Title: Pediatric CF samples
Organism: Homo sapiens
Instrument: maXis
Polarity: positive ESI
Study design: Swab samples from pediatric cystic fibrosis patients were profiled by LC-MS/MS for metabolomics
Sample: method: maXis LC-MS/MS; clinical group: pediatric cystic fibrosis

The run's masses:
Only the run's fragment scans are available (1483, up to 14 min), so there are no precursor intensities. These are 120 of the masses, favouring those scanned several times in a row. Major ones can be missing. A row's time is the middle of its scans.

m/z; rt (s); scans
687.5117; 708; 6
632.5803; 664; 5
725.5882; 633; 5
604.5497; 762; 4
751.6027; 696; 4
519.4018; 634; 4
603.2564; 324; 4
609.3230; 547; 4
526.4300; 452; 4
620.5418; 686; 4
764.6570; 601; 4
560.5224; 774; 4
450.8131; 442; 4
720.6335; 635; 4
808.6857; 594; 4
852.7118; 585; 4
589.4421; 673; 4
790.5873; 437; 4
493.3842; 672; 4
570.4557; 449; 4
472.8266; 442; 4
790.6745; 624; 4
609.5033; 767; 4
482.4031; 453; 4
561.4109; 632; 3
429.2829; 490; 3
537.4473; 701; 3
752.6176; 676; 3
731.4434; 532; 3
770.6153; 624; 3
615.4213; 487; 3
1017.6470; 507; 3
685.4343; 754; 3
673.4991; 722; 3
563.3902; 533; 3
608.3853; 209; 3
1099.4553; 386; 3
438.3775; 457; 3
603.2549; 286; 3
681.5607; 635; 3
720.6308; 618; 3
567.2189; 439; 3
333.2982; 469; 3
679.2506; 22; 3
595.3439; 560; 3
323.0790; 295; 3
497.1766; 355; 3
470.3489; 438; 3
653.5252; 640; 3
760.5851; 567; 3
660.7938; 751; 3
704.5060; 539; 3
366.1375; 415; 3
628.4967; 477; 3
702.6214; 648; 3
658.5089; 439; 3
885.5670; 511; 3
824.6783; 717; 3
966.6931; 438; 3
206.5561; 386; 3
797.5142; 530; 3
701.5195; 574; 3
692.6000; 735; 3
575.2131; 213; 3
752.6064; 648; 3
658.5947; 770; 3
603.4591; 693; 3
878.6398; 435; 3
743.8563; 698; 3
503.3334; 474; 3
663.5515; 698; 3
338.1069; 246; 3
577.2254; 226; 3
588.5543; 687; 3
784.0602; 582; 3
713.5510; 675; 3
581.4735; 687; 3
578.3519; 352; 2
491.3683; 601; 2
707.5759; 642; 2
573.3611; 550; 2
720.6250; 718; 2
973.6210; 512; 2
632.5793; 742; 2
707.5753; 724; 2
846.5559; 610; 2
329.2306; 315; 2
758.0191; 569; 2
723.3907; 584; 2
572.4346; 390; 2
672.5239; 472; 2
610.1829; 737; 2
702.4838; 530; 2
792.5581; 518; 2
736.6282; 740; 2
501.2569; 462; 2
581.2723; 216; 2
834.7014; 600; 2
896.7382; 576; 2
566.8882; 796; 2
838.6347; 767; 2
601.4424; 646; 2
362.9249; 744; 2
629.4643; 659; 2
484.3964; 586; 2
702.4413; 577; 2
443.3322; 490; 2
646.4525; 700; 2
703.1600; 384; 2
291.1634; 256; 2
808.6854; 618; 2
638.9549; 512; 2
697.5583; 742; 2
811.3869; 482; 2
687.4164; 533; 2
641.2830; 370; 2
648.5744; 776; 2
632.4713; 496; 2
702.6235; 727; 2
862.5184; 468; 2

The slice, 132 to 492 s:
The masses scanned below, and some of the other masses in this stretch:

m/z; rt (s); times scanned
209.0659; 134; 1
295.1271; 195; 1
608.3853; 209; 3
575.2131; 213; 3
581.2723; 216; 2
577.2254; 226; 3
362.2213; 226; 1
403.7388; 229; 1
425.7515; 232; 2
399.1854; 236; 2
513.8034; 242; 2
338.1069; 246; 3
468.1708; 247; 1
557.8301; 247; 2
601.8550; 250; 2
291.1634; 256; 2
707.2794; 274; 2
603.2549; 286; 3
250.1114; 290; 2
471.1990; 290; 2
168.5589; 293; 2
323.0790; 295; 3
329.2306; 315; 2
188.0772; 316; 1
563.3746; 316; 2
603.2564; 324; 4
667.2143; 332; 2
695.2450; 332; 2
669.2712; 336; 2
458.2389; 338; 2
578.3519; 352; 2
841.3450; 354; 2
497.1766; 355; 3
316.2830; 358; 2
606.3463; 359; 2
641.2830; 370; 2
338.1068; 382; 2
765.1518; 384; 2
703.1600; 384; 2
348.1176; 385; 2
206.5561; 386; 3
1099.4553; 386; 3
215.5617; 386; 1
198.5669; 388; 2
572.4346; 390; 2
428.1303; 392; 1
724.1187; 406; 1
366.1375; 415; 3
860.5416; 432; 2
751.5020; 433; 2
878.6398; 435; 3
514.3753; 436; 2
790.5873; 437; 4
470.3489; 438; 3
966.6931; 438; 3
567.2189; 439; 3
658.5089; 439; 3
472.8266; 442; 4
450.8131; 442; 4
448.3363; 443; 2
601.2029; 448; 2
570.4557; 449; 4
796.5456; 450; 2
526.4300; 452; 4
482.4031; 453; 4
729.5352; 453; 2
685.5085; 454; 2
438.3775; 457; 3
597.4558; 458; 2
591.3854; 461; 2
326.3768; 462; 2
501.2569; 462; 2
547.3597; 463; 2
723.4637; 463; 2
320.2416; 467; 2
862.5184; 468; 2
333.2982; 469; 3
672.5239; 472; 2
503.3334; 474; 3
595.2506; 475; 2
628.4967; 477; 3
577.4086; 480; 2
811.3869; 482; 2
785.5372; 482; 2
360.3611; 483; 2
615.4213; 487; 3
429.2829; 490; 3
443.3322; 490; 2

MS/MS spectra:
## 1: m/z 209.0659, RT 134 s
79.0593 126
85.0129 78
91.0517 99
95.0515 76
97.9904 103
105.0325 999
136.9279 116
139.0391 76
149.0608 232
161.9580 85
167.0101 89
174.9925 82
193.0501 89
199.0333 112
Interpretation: Tentative composition C8H17O2S2+.

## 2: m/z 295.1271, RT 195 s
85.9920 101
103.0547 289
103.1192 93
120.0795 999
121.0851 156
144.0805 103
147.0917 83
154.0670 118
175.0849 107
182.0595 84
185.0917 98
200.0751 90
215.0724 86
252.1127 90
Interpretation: Ion C14H19N2O5+, likely [M+H]+ of C14H18N2O5; structure open. Class: Carboxylic acids and derivatives.
Peak assignments:
  185.0917 C8H13N2O3+ loss of C6H6O2
  182.0595 C12H8NO+
  147.0917 C9H11N2+ loss of C5H8O5
  144.0805 C10H10N+ loss of C4H9NO5
  120.0795 C8H10N+ loss of C6H9NO5
  103.0547 C8H7+ loss of C6H12N2O5

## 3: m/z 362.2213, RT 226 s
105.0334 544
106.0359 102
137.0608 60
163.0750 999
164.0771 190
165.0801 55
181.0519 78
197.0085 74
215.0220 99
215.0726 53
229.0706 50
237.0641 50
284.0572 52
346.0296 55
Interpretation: Formula candidates: C21H33NO2P+, score 0.13.

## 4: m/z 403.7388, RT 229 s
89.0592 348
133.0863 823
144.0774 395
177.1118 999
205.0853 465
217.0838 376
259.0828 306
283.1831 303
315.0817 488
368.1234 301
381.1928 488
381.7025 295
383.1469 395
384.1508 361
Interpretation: Low-mass fragments fit 133.0863 C6H13O3+, 89.0592 C4H9O2+. Commonly read as 133.0863 (polyethylene glycol unit), 89.0592 (polyethylene glycol unit), though other structures fit.

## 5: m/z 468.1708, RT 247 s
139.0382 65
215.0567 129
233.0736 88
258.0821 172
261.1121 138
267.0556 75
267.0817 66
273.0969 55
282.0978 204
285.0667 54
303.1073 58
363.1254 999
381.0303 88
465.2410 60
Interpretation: Unassigned.

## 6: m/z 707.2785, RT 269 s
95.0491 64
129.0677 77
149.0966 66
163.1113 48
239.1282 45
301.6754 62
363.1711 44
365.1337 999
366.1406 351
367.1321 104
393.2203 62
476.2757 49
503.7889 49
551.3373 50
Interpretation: Tentative composition C40H44NaO10+. Another ion of the same compound would help confirm this.
Peak assignments:
  393.2203 C29H29O+
  367.1321 C25H19O3+
  366.1406 C29H18+•
  365.1337 C20H22NaO5+
  363.1711 C25H24NaO+
  239.1282 C13H19O4+
  163.1113 C11H15O+
  149.0966 C10H13O+
  95.0491 C6H7O+

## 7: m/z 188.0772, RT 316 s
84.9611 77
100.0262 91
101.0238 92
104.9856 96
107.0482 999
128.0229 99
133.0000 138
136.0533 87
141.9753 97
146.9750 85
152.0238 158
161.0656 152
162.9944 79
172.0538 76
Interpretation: Neutral losses: HCN to 161.0656.

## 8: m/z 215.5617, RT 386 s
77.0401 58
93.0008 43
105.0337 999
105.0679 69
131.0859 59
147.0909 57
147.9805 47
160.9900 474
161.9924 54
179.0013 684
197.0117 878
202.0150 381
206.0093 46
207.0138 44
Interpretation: Not annotated.

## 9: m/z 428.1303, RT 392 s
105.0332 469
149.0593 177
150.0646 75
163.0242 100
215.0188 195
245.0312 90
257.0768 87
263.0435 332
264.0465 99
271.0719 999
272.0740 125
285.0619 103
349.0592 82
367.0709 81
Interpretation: Not annotated.

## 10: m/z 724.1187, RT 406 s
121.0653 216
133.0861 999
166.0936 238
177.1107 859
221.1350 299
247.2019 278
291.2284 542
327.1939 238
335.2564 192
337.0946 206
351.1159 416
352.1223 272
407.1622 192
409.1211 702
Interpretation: Low-mass fragments fit 133.0861 C6H13O3+, 121.0653 C8H9O+. Commonly read as 133.0861 (polyethylene glycol unit), though other structures fit.

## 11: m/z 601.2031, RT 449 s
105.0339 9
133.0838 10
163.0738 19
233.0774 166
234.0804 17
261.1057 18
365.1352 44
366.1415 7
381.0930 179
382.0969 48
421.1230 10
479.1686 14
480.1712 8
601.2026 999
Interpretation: Tentative composition C32H34NaO10+. This scan alone may not settle the call.
Peak assignments:
  601.2026 C32H34NaO10+ precursor
  421.1230 C22H22NaO7+ loss of C10H12O3
  381.0930 C19H18NaO7+
  365.1352 C20H22NaO5+
  233.0774 C11H14NaO4+
  105.0339 C7H5O+

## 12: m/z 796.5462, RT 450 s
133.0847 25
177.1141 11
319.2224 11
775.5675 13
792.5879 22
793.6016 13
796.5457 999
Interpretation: Tentative composition C44H79NO9P+. This scan alone may not settle the call.

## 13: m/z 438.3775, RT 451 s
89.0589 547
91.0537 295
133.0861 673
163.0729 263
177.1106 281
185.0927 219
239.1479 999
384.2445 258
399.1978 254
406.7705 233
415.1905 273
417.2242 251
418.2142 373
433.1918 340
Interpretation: Tentative composition C23H52NO6+. Much of the strong signal is not assigned to this ion.

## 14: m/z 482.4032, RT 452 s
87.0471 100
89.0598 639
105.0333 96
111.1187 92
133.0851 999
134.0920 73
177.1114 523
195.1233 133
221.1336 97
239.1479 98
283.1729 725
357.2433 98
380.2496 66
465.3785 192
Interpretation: Ion C25H56NO7+, likely [M+NH4]+ of C25H52O7; structure open. Class: Organooxygen compounds.
Candidates for C25H52O7 [M+NH4]+, with the chance of each:
  CCCCCCCCCCCCCOCCOCCOCCOCCOCCOCCO 0.50
  not listed 0.50
Peak assignments:
  465.3785 C25H53O7+ loss of NH3
  283.1729 C12H27O7+ loss of C13H29N
  239.1479 C10H23O6+
  105.0333 C7H5O+

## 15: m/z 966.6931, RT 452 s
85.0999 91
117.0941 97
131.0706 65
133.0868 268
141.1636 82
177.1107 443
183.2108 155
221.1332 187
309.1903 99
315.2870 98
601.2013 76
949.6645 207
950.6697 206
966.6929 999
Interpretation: Neutral losses: NH3 to 949.6645. Low-mass fragments fit 141.1636 C10H21+, 131.0706 C6H11O3+.

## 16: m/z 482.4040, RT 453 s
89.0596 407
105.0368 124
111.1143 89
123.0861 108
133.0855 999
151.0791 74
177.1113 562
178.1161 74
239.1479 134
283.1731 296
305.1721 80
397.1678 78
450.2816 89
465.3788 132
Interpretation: Ion C25H56NO7+, likely [M+NH4]+ of C25H52O7; structure open. Class: Organooxygen compounds. This scan alone may not settle the call.
Candidates for C25H52O7 [M+NH4]+, with the chance of each:
  CCCCCCCCCCCCCOCCOCCOCCOCCOCCOCCO 0.16
  CC(C)CCCCCCCCCCOCCOCCOCCOCCOCCOCCO 0.12
  not listed 0.72
Peak assignments:
  465.3788 C25H53O7+ loss of NH3
  283.1731 C12H27O7+ loss of C13H29N
  239.1479 C10H23O6+

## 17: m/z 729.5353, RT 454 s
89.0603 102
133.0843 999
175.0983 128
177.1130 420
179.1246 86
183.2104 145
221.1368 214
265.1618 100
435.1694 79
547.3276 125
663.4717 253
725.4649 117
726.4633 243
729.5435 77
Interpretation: Tentative composition C37H77O13+. This scan alone may not settle the call. Much of the strong signal is not assigned to this ion.

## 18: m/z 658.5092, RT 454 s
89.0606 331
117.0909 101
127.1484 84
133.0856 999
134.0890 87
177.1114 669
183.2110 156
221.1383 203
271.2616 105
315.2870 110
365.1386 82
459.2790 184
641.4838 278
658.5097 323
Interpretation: Tentatively C13-Alcohol-10-ethoxylate, CCCCCCCCCCCCCOCCOCCOCCOCCOCCOCCOCCOCCOCCOCCO or a related isomer (C33H68O11, [M+NH4]+). Class: Organooxygen compounds.
Candidates for C33H68O11 [M+NH4]+, with the chance of each:
  C13-Alcohol-10-ethoxylate, CCCCCCCCCCCCCOCCOCCOCCOCCOCCOCCOCCOCCOCCOCCO 0.40
  CC(C)CCCCCCCCCCOCCOCCOCCOCCOCCOCCOCCOCCOCCOCCO 0.07
  not listed 0.53
Peak assignments:
  658.5097 C33H72NO11+ precursor
  641.4838 C33H69O11+ loss of NH3
  459.2790 C20H43O11+ loss of C13H29N
  315.2870 C19H39O3+
  271.2616 C17H35O2+
  221.1383 C10H21O5+
  183.2110 C13H27+
  177.1114 C8H17O4+
  133.0856 C6H13O3+
  127.1484 C9H19+
  117.0909 C6H13O2+

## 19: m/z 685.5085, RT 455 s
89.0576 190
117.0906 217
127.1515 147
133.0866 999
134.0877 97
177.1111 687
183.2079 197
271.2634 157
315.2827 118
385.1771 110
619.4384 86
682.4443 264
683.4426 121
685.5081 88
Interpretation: Tentative composition C35H73O12+.

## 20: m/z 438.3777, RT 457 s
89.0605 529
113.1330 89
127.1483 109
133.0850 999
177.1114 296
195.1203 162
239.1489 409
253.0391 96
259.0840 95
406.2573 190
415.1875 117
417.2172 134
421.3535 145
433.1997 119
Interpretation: Ion C23H52NO6+, likely [M+NH4]+ of C23H48O6; structure open. Class: Organooxygen compounds.
Candidates for C23H48O6 [M+NH4]+, with the chance of each:
  2-[2-[2-[2-(2-tridecoxyethoxy)ethoxy]ethoxy]ethoxy]ethanol, CCCCCCCCCCCCCOCCOCCOCCOCCOCCO 0.38
  CCCCCCCC(CCCCC)OCCOCCOCCOCCOCCO 0.04
  CCCCCCCCC(CCCC)OCCOCCOCCOCCOCCO 0.04
  not listed 0.54
Peak assignments:
  239.1489 C10H23O6+ loss of C13H29N
  127.1483 C9H19+
  113.1330 C8H17+

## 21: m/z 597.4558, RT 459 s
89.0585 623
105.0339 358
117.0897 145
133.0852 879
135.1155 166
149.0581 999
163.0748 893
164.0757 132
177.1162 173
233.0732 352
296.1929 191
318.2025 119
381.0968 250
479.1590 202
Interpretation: Tentative composition C31H65O10+. This scan alone may not settle the call.
Candidates for C31H64O10 [M+H]+, with the chance of each:
  CCCCCCCCCCCCCOCCOCCOCCOCCOCCOCCOCCOCCOCCO 0.09
  CC(C)CCCCCCCCCCOCCOCCOCCOCCOCCOCCOCCOCCOCCO 0.03
  not listed 0.88
Peak assignments:
  163.0748 C10H11O2+
  135.1155 C10H15+
  133.0852 C6H13O3+
  117.0897 C6H13O2+
  105.0339 C7H5O+
  89.0585 C4H9O2+

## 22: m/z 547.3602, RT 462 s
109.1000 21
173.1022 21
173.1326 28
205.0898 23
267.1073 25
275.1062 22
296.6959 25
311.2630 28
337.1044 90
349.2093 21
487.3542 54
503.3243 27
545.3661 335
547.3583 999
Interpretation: Low-mass fragments fit 173.1326 C13H17+, 173.1022 C6H13N4O2+, 109.1000 C8H13+.

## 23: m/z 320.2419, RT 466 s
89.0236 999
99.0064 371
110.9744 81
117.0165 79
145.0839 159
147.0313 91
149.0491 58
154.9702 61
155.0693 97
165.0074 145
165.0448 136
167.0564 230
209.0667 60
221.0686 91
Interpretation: Tentative composition C16H34NO5+. This scan alone may not settle the call.
Peak assignments:
  155.0693 C8H11O3+
  99.0064 C4H3O3+
  89.0236 C3H5O3+

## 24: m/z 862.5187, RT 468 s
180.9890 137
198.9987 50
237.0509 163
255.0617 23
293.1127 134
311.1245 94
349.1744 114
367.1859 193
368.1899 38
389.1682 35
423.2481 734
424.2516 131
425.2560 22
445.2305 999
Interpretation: Tentative composition C40H82NO14P2+. Another ion of the same compound would help confirm this.
Peak assignments:
  423.2481 C20H40O7P+
  367.1859 C16H32O7P+
  311.1245 C12H24O7P+
  293.1127 C12H22O6P+
  237.0509 C8H14O6P+
  198.9987 C4H8O7P+
  180.9890 C4H6O6P+

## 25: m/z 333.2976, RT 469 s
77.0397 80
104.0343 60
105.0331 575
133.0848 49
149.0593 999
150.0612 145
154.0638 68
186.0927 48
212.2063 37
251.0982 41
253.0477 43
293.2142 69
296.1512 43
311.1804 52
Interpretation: Tentative composition C19H41O4+. This scan alone may not settle the call.

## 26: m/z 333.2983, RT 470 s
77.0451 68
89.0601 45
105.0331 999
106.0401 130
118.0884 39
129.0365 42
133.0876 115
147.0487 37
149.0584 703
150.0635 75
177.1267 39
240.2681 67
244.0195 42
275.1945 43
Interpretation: Tentative composition C19H41O4+. This scan alone may not settle the call.

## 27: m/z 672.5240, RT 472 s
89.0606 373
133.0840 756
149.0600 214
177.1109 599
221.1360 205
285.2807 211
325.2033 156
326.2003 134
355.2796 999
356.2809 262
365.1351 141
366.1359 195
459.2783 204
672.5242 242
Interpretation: Tentative composition C34H74NO11+. This scan alone may not settle the call.

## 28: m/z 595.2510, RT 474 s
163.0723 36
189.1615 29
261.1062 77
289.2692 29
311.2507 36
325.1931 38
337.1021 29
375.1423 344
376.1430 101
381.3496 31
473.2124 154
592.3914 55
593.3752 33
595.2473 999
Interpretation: Tentative composition C31H40NaO10+. This scan alone may not settle the call.
Peak assignments:
  595.2473 C31H40NaO10+ precursor
  473.2124 C24H34NaO8+ loss of C7H6O2
  337.1021 C18H18NaO5+
  163.0723 C8H12NaO2+

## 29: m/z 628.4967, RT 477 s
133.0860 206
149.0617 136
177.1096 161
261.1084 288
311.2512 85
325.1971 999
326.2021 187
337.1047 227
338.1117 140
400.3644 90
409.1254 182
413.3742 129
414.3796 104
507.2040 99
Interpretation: Tentative composition C32H70NO10+. The call may need more than this one scan.

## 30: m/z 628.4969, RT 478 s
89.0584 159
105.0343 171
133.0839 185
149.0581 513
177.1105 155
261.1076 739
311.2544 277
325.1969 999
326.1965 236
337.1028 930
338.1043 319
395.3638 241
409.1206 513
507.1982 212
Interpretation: Tentative composition C32H70NO10+. The call may need more than this one scan.

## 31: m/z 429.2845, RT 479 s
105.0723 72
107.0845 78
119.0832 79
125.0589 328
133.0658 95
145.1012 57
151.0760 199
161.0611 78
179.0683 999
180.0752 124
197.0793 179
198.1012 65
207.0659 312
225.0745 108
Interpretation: Tentative composition C24H37N4O3+.
Peak assignments:
  207.0659 C12H7N4+
  198.1012 C12H12N3+
  197.0793 C8H11N3O3+•
  179.0683 C8H9N3O2+•
  145.1012 C11H13+
  125.0589 C7H9O2+
  107.0845 C8H11+

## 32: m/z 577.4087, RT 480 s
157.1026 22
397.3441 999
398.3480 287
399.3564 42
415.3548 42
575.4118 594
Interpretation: Tentative composition C34H57O7+. This scan alone may not settle the call.
Candidates for C34H56O7 [M+H]+, with the chance of each:
  CC(C)C(C)CCC(C)C1CCC2C3CC=C4CC(OC5OC(CO)C(O)C(O)C5O)CCC4(C)C3C(=O)CC12C 0.11
  CC1CCC2(CC3CC4C5CCC6CC(OC7OC(CO)C(O)C(O)C7O)CCC6(C)C5CCC4(C)C3C2C)OC1 0.07
  not listed 0.82
Peak assignments:
  415.3548 C28H47O2+ loss of C6H10O5
  397.3441 C28H45O+ loss of C6H12O6

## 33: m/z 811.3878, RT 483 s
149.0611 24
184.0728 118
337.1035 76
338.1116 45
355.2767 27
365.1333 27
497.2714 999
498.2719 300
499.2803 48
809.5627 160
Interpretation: Ion C42H60NaO14+, likely [M+Na]+ of C42H60O14; structure open.
Peak assignments:
  337.1035 C18H18NaO5+

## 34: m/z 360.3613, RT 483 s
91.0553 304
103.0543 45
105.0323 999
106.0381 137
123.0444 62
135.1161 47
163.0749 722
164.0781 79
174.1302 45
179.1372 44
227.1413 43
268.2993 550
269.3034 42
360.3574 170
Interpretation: Ion formula C25H46N+; adduct and structure open. Much of the strong signal is not assigned to this ion.

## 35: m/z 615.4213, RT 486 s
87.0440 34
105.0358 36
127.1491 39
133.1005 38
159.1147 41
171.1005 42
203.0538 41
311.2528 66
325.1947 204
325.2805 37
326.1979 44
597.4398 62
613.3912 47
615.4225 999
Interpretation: Tentative composition C35H60NaO7+. This scan alone may not settle the call.

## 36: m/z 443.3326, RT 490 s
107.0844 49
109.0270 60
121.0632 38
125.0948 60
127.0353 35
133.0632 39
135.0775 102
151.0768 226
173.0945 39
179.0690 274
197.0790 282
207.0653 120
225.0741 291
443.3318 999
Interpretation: Low-mass fragments fit 107.0844 C8H11+.

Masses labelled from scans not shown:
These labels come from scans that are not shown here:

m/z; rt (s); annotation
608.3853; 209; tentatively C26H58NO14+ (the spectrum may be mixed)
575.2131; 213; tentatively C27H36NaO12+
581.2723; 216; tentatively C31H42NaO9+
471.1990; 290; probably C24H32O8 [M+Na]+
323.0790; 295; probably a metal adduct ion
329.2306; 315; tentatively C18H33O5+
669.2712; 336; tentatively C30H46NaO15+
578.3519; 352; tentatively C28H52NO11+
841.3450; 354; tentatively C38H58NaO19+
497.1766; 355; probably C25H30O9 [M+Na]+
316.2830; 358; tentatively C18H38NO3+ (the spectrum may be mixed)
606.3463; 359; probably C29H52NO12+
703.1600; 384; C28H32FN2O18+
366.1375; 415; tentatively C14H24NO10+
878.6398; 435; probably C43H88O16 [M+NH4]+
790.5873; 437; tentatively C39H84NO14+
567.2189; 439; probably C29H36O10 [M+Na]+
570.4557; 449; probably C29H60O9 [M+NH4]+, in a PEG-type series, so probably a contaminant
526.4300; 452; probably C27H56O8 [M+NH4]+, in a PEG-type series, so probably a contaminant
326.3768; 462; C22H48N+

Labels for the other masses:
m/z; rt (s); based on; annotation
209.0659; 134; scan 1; tentatively C8H17O2S2+
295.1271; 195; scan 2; probably C14H18N2O5 [M+H]+
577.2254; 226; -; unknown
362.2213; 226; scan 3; unknown
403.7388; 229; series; likely an ethoxylated polymer, in a series with steps of C2H4O
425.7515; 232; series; likely an ethoxylated polymer, in a series with steps of C2H4O
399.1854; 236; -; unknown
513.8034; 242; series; likely an ethoxylated polymer, in a series with steps of C2H4O
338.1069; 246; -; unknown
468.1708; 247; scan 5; unknown
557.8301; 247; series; likely an ethoxylated polymer, in a series with steps of C2H4O
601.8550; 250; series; likely an ethoxylated polymer, in a series with steps of C2H4O
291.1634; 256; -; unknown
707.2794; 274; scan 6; tentatively C40H44NaO10+
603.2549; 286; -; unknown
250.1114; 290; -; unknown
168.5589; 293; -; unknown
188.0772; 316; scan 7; unknown
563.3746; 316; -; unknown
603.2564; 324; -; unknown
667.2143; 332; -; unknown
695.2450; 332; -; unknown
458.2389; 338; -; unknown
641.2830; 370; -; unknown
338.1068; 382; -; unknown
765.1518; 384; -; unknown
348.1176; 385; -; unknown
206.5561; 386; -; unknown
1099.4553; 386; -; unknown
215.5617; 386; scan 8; unknown
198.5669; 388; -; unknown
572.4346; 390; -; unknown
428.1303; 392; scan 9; unknown
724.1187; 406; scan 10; unknown
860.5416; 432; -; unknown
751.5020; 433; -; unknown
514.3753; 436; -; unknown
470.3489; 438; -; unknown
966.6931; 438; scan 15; unknown
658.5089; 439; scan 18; tentatively C13-Alcohol-10-ethoxylate or an isomer, C33H68O11 [M+NH4]+, usually a lab contaminant
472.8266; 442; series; likely an ethoxylated polymer, in a series with steps of C2H4O
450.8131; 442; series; likely an ethoxylated polymer, in a series with steps of C2H4O
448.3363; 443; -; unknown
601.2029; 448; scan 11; tentatively C32H34NaO10+
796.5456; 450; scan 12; tentatively C44H79NO9P+
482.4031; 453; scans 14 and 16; probably C25H52O7 [M+NH4]+, in a PEG-type series, so probably a contaminant
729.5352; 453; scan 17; tentatively C37H77O13+ (the spectrum may be mixed)
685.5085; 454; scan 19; tentatively C35H73O12+
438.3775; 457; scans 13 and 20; probably C23H48O6 [M+NH4]+, in a PEG-type series, so probably a contaminant
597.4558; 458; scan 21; tentatively C31H65O10+
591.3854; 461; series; likely an ethoxylated polymer, in a series with steps of C2H4O
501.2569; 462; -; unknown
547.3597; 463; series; likely an ethoxylated polymer, in a series with steps of C2H4O
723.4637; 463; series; likely an ethoxylated polymer, in a series with steps of C2H4O
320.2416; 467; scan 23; tentatively C16H34NO5+
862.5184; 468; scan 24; tentatively C40H82NO14P2+
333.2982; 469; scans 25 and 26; tentatively C19H41O4+
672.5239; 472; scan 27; tentatively C34H74NO11+, in a PEG-type series, so probably a contaminant
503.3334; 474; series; likely an ethoxylated polymer, in a series with steps of C2H4O
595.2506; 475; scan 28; tentatively C31H40NaO10+
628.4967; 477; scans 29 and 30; tentatively C32H70NO10+, in a PEG-type series, so probably a contaminant
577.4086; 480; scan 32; tentatively C34H57O7+
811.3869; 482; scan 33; probably C42H60O14 [M+Na]+
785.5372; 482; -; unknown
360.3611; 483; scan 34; probably C25H46N+ (the spectrum may be mixed)
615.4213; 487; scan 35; tentatively C35H60NaO7+
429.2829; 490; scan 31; tentatively C24H37N4O3+
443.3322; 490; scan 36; unknown